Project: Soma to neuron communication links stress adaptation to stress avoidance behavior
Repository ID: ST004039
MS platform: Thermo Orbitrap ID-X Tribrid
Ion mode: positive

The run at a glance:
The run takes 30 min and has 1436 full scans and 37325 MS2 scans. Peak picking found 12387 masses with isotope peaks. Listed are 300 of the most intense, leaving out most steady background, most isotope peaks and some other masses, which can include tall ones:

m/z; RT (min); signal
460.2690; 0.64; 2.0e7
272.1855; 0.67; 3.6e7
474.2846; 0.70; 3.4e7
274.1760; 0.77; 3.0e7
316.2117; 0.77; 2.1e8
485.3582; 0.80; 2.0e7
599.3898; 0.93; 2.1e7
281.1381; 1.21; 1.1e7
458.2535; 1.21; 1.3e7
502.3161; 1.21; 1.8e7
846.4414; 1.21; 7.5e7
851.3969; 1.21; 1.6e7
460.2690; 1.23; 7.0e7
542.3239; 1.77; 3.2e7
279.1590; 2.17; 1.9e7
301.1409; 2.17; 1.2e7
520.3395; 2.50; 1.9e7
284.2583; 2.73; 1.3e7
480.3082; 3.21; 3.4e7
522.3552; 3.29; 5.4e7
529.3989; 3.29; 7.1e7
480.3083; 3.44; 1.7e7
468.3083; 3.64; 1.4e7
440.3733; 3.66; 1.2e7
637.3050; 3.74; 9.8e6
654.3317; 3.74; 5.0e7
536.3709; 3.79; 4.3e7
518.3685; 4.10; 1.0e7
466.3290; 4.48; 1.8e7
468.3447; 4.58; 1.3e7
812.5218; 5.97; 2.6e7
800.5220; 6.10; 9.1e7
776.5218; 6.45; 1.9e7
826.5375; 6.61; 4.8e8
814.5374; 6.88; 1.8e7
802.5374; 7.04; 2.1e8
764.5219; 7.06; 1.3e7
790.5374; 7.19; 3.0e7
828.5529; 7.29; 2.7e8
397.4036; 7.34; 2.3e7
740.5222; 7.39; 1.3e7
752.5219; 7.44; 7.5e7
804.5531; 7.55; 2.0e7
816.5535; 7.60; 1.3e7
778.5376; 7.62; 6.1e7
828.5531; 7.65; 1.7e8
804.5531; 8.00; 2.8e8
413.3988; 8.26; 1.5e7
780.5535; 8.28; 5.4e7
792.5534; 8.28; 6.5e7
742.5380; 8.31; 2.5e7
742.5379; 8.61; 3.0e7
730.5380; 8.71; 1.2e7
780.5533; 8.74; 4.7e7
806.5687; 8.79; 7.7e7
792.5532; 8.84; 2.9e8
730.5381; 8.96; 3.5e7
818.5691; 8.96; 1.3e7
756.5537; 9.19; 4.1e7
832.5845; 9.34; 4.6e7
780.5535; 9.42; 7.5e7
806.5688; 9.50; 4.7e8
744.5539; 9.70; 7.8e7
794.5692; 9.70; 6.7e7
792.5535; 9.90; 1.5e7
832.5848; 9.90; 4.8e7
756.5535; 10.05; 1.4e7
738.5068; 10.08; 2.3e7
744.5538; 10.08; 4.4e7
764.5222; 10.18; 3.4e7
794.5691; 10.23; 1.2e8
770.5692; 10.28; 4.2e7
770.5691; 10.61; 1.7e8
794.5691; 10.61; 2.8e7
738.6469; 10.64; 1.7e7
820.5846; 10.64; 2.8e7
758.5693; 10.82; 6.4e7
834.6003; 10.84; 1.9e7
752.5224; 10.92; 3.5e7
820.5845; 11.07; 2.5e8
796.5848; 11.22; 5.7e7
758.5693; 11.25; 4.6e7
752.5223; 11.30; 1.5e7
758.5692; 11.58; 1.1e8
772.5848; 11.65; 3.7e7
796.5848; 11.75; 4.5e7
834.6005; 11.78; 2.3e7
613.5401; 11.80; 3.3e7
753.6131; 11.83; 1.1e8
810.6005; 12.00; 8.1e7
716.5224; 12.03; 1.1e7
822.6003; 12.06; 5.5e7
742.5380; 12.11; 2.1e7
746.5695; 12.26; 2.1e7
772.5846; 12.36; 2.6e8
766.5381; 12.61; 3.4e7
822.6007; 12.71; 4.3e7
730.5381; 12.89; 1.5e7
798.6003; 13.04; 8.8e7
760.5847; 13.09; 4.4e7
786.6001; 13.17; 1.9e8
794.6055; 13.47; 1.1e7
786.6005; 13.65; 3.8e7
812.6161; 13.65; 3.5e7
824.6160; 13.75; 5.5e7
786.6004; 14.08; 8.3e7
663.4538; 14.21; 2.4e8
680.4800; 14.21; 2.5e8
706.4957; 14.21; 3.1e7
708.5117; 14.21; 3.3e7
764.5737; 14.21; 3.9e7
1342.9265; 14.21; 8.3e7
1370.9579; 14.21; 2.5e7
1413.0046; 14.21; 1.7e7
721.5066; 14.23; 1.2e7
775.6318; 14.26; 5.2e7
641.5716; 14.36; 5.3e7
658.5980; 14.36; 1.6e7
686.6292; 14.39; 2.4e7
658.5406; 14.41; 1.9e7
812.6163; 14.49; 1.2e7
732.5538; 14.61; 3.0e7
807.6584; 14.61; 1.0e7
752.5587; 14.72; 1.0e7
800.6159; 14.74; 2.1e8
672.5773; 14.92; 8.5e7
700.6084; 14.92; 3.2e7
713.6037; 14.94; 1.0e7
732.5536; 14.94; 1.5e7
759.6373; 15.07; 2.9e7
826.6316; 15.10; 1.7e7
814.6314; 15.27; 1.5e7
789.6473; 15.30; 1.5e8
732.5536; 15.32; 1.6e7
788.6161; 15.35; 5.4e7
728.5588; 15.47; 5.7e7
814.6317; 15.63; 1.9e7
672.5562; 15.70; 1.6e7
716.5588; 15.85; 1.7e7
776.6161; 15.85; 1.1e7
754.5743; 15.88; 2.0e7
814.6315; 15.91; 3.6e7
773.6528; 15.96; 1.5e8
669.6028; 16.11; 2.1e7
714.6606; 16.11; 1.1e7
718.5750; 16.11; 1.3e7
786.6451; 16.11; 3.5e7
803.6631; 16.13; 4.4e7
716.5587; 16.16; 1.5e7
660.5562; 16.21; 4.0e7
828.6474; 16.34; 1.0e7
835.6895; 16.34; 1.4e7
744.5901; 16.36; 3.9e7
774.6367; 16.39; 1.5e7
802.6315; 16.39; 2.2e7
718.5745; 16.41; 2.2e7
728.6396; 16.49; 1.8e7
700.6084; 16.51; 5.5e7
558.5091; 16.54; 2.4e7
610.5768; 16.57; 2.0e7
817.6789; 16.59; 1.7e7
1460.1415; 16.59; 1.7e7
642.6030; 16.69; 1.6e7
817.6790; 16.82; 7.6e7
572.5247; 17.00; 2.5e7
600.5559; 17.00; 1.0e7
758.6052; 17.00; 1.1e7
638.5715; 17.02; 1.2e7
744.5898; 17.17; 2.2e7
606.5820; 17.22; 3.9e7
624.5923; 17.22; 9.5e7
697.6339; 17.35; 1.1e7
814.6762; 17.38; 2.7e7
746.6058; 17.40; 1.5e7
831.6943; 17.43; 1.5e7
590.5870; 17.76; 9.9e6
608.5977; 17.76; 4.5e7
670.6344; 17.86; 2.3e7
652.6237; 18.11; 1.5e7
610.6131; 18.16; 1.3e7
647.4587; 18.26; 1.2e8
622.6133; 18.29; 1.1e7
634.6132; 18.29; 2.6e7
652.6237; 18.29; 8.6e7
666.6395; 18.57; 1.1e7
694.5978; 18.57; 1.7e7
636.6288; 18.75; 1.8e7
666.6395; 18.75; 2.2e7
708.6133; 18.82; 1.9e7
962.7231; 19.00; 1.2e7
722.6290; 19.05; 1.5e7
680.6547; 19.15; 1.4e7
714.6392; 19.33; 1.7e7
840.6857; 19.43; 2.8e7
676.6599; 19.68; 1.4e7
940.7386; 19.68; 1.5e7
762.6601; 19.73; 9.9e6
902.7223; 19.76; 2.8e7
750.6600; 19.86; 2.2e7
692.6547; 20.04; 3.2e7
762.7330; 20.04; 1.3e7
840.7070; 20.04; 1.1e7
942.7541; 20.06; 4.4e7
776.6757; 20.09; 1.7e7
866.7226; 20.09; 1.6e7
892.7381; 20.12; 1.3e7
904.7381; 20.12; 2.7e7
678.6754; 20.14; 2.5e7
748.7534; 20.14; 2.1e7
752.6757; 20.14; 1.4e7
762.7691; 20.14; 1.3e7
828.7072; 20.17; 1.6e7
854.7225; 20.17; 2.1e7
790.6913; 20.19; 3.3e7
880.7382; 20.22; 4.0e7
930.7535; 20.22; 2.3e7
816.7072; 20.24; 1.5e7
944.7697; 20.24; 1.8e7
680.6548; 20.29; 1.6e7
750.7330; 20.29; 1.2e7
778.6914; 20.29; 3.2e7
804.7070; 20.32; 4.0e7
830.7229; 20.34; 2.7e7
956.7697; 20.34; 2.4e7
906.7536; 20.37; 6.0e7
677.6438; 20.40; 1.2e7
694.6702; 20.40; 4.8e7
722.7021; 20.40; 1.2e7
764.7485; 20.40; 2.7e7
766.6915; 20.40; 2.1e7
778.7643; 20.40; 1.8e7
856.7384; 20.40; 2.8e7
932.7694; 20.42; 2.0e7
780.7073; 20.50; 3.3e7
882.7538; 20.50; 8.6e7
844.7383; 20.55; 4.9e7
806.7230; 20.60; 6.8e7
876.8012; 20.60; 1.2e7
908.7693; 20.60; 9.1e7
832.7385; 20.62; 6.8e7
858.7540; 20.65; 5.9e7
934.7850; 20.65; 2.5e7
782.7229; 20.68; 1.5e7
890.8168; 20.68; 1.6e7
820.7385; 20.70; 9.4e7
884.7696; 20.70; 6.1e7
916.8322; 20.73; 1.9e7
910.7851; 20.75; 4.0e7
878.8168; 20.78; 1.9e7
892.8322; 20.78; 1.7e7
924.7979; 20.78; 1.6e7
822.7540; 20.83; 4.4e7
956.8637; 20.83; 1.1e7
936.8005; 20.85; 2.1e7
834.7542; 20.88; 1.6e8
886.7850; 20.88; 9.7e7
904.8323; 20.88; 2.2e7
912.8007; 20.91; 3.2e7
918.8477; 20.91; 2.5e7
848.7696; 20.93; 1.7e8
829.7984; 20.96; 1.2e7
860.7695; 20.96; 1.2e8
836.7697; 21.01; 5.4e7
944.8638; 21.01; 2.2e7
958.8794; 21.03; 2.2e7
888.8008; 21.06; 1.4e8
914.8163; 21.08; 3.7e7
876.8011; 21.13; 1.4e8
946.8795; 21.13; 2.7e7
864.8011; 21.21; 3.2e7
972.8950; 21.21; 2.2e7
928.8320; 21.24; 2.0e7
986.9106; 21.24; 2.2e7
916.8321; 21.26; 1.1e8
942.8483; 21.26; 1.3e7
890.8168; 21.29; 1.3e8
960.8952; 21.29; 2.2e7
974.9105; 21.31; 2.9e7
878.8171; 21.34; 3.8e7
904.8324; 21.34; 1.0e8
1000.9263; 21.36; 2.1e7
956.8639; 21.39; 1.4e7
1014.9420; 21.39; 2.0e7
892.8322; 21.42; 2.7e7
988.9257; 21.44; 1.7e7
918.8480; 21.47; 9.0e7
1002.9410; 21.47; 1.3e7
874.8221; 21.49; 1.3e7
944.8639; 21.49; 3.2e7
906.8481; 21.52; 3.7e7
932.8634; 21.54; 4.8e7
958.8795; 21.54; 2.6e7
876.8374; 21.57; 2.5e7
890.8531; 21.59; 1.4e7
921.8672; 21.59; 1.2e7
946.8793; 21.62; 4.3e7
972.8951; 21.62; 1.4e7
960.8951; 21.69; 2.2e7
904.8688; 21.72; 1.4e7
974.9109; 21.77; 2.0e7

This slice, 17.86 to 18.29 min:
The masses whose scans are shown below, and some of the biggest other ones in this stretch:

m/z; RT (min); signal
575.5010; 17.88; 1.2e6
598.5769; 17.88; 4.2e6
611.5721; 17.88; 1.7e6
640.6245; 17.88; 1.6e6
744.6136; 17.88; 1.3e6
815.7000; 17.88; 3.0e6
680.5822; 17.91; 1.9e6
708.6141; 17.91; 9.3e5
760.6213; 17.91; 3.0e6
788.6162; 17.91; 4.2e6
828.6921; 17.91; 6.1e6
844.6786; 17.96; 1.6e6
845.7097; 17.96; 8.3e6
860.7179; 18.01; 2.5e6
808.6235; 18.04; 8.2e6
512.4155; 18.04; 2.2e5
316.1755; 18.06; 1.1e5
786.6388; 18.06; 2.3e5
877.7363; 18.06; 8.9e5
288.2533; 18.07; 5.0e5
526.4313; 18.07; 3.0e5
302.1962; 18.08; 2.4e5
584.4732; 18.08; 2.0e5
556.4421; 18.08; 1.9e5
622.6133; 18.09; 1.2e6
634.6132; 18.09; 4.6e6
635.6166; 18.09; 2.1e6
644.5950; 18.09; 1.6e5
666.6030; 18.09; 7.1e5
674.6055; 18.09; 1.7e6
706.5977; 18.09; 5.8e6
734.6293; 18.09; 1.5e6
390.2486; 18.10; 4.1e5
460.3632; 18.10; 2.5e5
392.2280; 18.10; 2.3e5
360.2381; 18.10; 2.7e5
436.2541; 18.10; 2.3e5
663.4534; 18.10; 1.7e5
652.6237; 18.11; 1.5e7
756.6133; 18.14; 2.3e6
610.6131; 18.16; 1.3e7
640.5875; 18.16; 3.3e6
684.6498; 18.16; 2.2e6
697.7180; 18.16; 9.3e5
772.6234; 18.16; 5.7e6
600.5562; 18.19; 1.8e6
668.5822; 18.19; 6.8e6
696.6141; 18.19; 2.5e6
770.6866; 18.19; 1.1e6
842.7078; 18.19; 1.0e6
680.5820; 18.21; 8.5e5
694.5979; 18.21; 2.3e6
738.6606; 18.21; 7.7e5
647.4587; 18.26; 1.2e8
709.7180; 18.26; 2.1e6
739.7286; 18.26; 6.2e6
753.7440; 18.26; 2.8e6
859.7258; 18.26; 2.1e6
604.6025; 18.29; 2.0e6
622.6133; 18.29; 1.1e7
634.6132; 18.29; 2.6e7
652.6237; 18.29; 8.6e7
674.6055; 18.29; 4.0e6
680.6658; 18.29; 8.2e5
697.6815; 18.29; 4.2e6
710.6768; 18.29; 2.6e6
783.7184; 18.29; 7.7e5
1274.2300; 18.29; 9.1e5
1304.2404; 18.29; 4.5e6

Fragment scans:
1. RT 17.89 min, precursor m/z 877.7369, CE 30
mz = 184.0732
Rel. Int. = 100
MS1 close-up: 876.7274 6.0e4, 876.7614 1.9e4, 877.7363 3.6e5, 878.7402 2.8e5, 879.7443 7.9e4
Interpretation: Ion formula C49H102N2O8P+; adduct and structure open.
Peak formulas, by exact mass:
- 184.0732 C5H15NO4P+

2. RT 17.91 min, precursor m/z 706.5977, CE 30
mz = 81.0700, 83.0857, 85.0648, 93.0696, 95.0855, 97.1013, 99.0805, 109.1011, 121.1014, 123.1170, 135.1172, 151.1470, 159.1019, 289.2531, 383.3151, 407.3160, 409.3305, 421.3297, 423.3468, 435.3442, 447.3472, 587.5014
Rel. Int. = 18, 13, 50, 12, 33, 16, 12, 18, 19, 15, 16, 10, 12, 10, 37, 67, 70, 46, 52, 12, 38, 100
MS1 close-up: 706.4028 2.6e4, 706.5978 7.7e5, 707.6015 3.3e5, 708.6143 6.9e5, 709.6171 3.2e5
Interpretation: Best ion formula, uncertain: C43H80NO6+.
Peak formulas, by exact mass:
- 81.0700 C6H9+
- 83.0857 C6H11+
- 85.0648 C5H9O+
- 93.0696 C7H9+
- 95.0855 C7H11+
- 97.1013 C7H13+
- 99.0805 C6H11O+
- 109.1011 C8H13+
- 121.1014 C9H13+
- 123.1170 C9H15+
- 135.1172 C10H15+
- 151.1470 C11H19+
- 159.1019 C8H15O3+
- 383.3151 C23H43O4+
- 407.3160 C25H43O4+
- 409.3305 C25H45O4+
- 421.3297 C26H45O4+
- 423.3468 C26H47O4+
- 447.3472 C28H47O4+
- 587.5014 C38H67O4+ (C5H13NO2 lost)

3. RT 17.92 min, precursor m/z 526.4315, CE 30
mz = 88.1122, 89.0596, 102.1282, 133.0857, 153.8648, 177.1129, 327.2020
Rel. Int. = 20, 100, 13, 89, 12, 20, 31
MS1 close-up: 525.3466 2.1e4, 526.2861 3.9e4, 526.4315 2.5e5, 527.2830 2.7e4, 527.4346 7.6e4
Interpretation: Ion formula C27H60NO8+; adduct and structure open. Likely class: Organooxygen compounds.

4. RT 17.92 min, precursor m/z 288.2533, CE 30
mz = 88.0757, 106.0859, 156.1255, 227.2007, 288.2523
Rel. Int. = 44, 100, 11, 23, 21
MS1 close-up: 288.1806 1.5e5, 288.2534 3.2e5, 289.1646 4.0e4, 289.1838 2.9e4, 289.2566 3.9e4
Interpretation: [M+H]+ of C16H33NO3: Lauryl diethanolamide, CCCCCCCCCCCC(=O)N(CCO)CCO, or an isomer much like it. Likely class: Fatty Acyls.
Peak formulas, by exact mass:
- 88.0757 C4H10NO+
- 106.0859 C4H12NO2+ (C12H22O lost)
- 227.2007 C14H27O2+ (C2H7NO lost)
- 288.2523 C16H34NO3+ precursor
Structure candidates for C16H33NO3 [M+H]+, most likely first:
- Lauryl diethanolamide, CCCCCCCCCCCC(=O)N(CCO)CCO: 0.16
- none of these: 0.84

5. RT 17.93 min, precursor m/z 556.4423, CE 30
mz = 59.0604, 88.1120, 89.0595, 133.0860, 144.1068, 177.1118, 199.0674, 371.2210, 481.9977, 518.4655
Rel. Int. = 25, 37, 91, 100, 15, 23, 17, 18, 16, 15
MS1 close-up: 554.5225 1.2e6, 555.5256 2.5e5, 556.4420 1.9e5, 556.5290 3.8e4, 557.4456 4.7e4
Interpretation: Ion formula C28H62NO9+; adduct and structure open.
Peak formulas, by exact mass:
- 89.0595 C4H9O2+
- 133.0860 C6H13O3+
- 177.1118 C8H17O4+

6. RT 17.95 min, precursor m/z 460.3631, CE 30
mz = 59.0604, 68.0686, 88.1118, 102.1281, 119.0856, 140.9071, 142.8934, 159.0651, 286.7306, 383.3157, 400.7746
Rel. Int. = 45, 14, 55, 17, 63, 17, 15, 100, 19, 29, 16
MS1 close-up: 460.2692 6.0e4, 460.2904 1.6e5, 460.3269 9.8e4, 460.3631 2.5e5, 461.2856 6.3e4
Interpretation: Ion formula C25H50NO6+; adduct and structure open. Likely class: Glycerolipids.
Peak formulas, by exact mass:
- 119.0856 C9H11+
- 159.0651 C7H11O4+
- 383.3157 C23H43O4+ (C2H7NO2 lost)

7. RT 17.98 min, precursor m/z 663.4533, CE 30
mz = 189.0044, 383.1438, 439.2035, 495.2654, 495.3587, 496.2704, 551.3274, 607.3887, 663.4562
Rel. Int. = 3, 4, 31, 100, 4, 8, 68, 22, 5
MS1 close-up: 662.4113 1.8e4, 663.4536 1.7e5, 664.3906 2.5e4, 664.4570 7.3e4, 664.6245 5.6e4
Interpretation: Tris(2,4-di-tert-butylphenyl)phosphate, C42H63O4P, [M+H]+, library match (level 2). SMILES CC(C)(C)c1ccc(OP(=O)(Oc2ccc(C(C)(C)C)cc2C(C)(C)C)Oc2ccc(C(C)(C)C)cc2C(C)(C)C)c(C(C)(C)C)c1. Class: Organic phosphoric acids and derivatives.
Peak formulas, by exact mass:
- 439.2035 C26H32O4P+
- 495.2654 C30H40O4P+ (C12H24 lost)
- 551.3274 C34H48O4P+ (C8H16 lost)
- 607.3887 C38H56O4P+ (C4H8 lost)
- 663.4562 C42H64O4P+ precursor

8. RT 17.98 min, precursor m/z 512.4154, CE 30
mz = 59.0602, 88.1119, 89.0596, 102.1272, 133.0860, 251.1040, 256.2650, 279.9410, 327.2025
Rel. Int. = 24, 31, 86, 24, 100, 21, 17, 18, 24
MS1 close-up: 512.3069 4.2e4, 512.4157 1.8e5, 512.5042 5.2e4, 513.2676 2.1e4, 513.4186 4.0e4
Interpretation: Ion formula C26H58NO8+; adduct and structure open. Likely class: Organooxygen compounds.
Peak formulas, by exact mass:
- 89.0596 C4H9O2+
- 133.0860 C6H13O3+

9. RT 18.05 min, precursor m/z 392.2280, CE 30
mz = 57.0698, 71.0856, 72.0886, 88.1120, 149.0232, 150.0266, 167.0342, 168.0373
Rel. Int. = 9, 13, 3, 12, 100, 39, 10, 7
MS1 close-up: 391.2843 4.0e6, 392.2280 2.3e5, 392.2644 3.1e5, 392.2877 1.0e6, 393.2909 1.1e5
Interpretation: Best ion formula, uncertain: C18H34NO8+. Another ion of the same compound would help confirm this. The spectrum may be mixed.
Peak formulas, by exact mass:
- 57.0698 C4H9+
- 71.0856 C5H11+
- 88.1120 C5H14N+
- 149.0232 C8H5O3+
- 167.0342 C8H7O4+

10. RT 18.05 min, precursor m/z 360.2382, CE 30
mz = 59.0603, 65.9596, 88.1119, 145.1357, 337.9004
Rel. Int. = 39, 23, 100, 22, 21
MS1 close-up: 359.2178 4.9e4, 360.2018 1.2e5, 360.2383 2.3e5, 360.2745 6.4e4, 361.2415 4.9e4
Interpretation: Best ion formula, uncertain: C18H34NO6+. A better scan would help confirm this. Much of the strong signal is not assigned to this ion. The spectrum may be mixed.

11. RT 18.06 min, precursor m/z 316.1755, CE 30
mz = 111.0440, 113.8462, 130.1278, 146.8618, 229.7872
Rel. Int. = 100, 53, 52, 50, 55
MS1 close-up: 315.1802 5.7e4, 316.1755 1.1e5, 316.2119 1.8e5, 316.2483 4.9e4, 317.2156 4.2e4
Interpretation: Best ion formula, uncertain: C15H26NO6+. Another ion of the same compound would help confirm this. Much of the strong signal is not assigned to this ion. The spectrum may be mixed.

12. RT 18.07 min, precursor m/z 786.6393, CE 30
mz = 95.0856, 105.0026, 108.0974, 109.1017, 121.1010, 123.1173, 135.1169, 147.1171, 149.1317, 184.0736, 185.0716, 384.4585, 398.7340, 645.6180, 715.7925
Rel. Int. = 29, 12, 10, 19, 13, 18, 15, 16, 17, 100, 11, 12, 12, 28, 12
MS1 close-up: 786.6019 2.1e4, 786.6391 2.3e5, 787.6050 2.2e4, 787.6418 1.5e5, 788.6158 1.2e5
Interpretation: Formula only (level 4): ion C45H89NO7P+; adduct uncertain.
Peak formulas, by exact mass:
- 95.0856 C7H11+
- 109.1017 C8H13+
- 121.1010 C9H13+
- 123.1173 C9H15+
- 135.1169 C10H15+
- 147.1171 C11H15+
- 149.1317 C11H17+
- 184.0736 C5H15NO4P+
- 645.6180 C43H81O3+ (C2H8NO4P lost)

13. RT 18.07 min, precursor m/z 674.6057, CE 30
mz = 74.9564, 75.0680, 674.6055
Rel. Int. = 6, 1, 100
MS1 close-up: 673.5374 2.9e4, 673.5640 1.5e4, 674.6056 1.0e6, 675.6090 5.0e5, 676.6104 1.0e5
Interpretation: Ion formula C41H81NNaO4+; adduct and structure open. Another ion of the same compound would help confirm this.

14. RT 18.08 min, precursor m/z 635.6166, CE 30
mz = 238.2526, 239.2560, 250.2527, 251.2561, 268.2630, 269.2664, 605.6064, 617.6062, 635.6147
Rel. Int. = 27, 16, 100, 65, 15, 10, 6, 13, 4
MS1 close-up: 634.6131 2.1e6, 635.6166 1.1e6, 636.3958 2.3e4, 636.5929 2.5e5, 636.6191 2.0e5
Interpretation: Tentatively the lipid Cer 41:2;O2 (C41H79NO3, [M+H]+). The selected precursor is its M+1 isotope peak.

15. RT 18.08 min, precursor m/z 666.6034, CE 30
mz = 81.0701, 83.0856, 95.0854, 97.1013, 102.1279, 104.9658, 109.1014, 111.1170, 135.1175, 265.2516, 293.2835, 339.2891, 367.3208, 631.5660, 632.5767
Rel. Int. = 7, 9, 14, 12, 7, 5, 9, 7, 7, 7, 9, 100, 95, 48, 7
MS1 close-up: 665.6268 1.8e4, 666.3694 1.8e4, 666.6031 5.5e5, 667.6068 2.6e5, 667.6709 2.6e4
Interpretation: [M+NH4]+ of DG 18:1_20:1, C41H76O5 (rule-based lipid annotation).
Peak formulas, by exact mass:
- 81.0701 C6H9+
- 83.0856 C6H11+
- 95.0854 C7H11+
- 97.1013 C7H13+
- 102.1279 C6H16N+
- 109.1014 C8H13+
- 111.1170 C8H15+
- 135.1175 C10H15+
- 265.2516 C18H33O+
- 293.2835 C20H37O+
- 339.2891 C21H39O3+
- 367.3208 C23H43O3+
- 631.5660 C41H75O4+ (H2O + NH3 lost)

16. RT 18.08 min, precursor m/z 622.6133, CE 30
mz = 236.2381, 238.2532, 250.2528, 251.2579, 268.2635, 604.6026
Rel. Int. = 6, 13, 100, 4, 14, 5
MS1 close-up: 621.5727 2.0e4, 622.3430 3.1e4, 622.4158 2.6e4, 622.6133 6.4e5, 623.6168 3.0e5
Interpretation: C40H80NO3+; most likely C40H79NO3 as [M+H]+. No structure assigned. Likely class: Sphingolipids.
Peak formulas, by exact mass:
- 238.2532 C16H32N+
- 250.2528 C17H32N+
- 268.2635 C17H34NO+
- 604.6026 C40H78NO2+ (H2O lost)

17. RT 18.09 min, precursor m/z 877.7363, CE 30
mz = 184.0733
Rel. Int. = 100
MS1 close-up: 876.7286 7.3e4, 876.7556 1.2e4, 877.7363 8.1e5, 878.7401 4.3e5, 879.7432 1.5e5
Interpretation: Ion formula C49H102N2O8P+; adduct and structure open.
Peak formulas, by exact mass:
- 184.0733 C5H15NO4P+

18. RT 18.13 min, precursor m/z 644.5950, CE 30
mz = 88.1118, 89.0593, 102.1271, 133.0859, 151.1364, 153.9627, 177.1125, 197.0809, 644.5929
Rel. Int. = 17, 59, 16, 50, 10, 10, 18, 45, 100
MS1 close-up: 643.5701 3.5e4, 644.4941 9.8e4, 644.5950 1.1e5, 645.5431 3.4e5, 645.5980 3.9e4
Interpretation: Elutes with scan 16, and the two masses fit one molecule, C40H79NO3, as [M+H]+ there and [M+Na]+ here. Tentatively the lipid Cer 40:1;O2 (C40H79NO3, [M+Na]+). A better scan would help confirm this. The spectrum may be mixed.
Peak formulas, by exact mass:
- 88.1118 C5H14N+
- 102.1271 C6H16N+
- 644.5929 C40H79NNaO3+ precursor

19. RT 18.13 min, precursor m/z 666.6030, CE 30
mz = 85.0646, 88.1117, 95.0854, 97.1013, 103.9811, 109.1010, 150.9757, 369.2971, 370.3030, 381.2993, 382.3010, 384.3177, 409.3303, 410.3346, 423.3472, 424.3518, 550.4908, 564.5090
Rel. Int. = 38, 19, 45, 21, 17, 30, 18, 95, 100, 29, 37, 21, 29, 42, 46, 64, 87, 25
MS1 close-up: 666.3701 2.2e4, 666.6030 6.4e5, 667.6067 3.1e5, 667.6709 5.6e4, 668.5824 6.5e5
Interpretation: Ion formula C41H80NO5+; adduct and structure open. A better scan would help confirm this.

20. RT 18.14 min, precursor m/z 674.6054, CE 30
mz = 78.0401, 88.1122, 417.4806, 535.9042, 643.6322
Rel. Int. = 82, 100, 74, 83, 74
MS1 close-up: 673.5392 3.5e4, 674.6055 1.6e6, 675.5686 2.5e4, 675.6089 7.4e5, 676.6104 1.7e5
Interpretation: Ion formula C41H81NNaO4+; adduct and structure open. Another ion of the same compound would help confirm this. Much of the strong signal is not assigned to this ion.

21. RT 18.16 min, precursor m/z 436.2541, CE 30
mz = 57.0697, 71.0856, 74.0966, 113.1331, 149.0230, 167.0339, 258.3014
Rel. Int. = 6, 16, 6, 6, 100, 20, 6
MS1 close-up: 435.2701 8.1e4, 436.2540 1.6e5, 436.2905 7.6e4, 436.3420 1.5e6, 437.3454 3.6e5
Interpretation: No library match. No formula scored well. Low-mass fragments fit 74.0966 C4H12N+, 71.0856 C5H11+, 57.0697 C4H9+. The spectrum may be mixed.

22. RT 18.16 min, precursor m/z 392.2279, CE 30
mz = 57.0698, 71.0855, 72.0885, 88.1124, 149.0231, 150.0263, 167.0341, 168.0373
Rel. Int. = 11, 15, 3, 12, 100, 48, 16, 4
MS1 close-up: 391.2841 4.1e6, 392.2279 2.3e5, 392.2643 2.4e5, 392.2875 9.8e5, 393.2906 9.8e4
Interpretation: Best ion formula, uncertain: C18H34NO8+. Another ion of the same compound would help confirm this. The spectrum may be mixed.
Peak formulas, by exact mass:
- 57.0698 C4H9+
- 71.0855 C5H11+
- 88.1124 C5H14N+
- 149.0231 C8H5O3+
- 167.0341 C8H7O4+

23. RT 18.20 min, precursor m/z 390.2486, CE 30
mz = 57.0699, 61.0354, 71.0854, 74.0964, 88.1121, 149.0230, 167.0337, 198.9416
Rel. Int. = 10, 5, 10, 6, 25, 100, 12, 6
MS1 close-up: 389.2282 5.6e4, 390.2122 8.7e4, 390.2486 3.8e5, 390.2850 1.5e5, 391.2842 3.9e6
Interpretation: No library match. No formula scored well. Low-mass fragments fit 88.1121 C5H14N+, 74.0964 C4H12N+, 71.0854 C5H11+, 57.0699 C4H9+.

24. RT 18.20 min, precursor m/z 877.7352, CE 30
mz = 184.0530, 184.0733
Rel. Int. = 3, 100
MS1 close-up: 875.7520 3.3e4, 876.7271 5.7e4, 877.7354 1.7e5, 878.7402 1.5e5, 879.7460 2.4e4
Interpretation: Probably PC 41:0, C49H98NO8P, as [M+NH4]+.
Peak formulas, by exact mass:
- 184.0733 C5H15NO4P+

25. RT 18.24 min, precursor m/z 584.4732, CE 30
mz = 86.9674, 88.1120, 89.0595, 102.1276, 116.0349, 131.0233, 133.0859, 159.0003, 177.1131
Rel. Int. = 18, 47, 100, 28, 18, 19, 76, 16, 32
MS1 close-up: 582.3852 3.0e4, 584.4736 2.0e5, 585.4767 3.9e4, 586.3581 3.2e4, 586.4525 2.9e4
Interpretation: Ion formula C30H66NO9+; adduct and structure open. Likely class: Organooxygen compounds.
Peak formulas, by exact mass:
- 89.0595 C4H9O2+
- 133.0859 C6H13O3+

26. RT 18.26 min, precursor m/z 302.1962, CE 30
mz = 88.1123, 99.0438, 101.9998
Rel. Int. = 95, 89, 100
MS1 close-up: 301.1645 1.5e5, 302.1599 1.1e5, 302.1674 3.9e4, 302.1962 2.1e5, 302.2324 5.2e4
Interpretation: Best ion formula, uncertain: C15H28NO5+. A better scan would help confirm this.
Peak formulas, by exact mass:
- 88.1123 C5H14N+
- 99.0438 C5H7O2+

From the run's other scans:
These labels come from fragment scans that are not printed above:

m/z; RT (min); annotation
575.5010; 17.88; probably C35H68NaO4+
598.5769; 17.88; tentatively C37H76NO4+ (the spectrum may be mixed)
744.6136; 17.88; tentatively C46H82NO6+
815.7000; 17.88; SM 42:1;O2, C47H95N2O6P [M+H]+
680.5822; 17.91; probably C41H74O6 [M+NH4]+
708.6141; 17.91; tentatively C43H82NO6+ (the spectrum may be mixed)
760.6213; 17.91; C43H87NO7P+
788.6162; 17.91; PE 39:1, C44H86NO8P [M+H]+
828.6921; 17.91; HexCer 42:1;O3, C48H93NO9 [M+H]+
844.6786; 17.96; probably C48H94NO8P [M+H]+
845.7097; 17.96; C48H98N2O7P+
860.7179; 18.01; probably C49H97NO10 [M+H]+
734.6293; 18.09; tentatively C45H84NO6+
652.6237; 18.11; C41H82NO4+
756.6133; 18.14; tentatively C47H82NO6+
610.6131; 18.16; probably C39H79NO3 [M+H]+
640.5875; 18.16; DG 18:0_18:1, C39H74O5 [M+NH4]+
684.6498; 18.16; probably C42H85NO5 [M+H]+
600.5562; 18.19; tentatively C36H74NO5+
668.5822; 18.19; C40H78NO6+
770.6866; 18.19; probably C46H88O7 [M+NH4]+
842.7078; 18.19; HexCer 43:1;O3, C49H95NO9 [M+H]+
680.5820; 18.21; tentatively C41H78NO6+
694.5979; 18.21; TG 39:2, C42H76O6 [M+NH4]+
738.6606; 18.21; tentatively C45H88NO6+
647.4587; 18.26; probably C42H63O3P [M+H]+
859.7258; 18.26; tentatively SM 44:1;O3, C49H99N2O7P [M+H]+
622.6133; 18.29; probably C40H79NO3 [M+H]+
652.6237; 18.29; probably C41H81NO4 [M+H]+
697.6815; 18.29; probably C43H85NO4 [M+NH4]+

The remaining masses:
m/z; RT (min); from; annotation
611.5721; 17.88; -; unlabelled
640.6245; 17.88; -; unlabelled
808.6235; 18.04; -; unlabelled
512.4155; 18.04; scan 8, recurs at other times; C26H58NO8+ (perhaps background, or a peak's tail)
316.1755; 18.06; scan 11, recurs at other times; tentatively C15H26NO6+ (the spectrum may be mixed) (perhaps background, or a peak's tail)
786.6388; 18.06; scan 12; C45H89NO7P+
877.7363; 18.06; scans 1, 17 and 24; likely PC 41:0, C49H98NO8P [M+NH4]+
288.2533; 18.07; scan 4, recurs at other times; Lauryl diethanolamide or an isomer, C16H33NO3 [M+H]+, usually a lab contaminant (perhaps background, or a peak's tail)
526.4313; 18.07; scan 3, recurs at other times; C27H60NO8+ (perhaps background, or a peak's tail)
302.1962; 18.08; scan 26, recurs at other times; tentatively C15H28NO5+ (perhaps background, or a peak's tail)
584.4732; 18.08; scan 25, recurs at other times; C30H66NO9+ (perhaps background, or a peak's tail)
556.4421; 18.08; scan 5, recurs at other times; C28H62NO9+ (perhaps background, or a peak's tail)
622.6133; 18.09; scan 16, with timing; probably [M+H]+ of the molecule that gives 644.5950 (tentatively Cer 40:1;O2)
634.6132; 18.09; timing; probably [M+H-H2O]+ of the molecule that gives 652.6237 (C41H81NO4)
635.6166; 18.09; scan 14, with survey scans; probably an isotope peak of 634.6132
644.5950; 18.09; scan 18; tentatively Cer 40:1;O2, C40H79NO3 [M+Na]+ (the spectrum may be mixed)
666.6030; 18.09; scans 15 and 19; DG 18:1_20:1, C41H76O5 [M+NH4]+
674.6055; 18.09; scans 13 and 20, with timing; probably [M+Na]+ of the molecule that gives 652.6237 (C41H81NO4)
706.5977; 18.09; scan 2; tentatively C43H80NO6+
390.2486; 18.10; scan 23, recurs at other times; unlabelled (perhaps background, or a peak's tail)
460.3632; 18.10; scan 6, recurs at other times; C25H50NO6+ (perhaps background, or a peak's tail)
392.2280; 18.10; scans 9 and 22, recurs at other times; tentatively C18H34NO8+ (the spectrum may be mixed) (perhaps background, or a peak's tail)
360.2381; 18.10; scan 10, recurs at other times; tentatively C18H34NO6+ (the spectrum may be mixed) (perhaps background, or a peak's tail)
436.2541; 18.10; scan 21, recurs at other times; unlabelled (perhaps background, or a peak's tail)
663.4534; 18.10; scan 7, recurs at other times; putatively Tris(2,4-di-tert-butylphenyl)phosphate, C42H63O4P [M+H]+, usually a lab contaminant (perhaps background, or a peak's tail)
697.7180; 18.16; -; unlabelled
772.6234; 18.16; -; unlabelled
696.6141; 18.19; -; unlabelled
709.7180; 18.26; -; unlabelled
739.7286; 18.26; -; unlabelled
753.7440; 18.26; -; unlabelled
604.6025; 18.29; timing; probably [M+H-H2O]+ of the molecule that gives 622.6133 (C40H79NO3)
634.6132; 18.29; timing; probably [M+H-H2O]+ of the molecule that gives 652.6237 (C41H81NO4)
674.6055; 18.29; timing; probably [M+Na]+ of the molecule that gives 652.6237 (C41H81NO4)
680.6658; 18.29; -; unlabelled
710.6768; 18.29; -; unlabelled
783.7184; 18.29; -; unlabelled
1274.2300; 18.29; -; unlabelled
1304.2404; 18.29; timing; probably [2M+H]+ of the molecule that gives 652.6237 (C41H81NO4)

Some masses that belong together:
- At 18.09 min, 2 masses probably come from one molecule, tentatively Cer 40:1;O2 (C40H79NO3): 644.5950 [M+Na]+ and 622.6133 [M+H]+.
- At 18.11 min, 3 masses probably come from one molecule, C41H81NO4: 652.6237 [M+H]+, 674.6055 [M+Na]+ and 634.6132 [M+H-H2O]+.
- At 18.29 min, 4 masses probably come from one molecule, C41H81NO4: 652.6237 [M+H]+, 674.6055 [M+Na]+, 634.6132 [M+H-H2O]+ and 1304.2404 [2M+H]+.
- At 18.29 min, 2 masses probably come from one molecule, C40H79NO3: 622.6133 [M+H]+ and 604.6025 [M+H-H2O]+.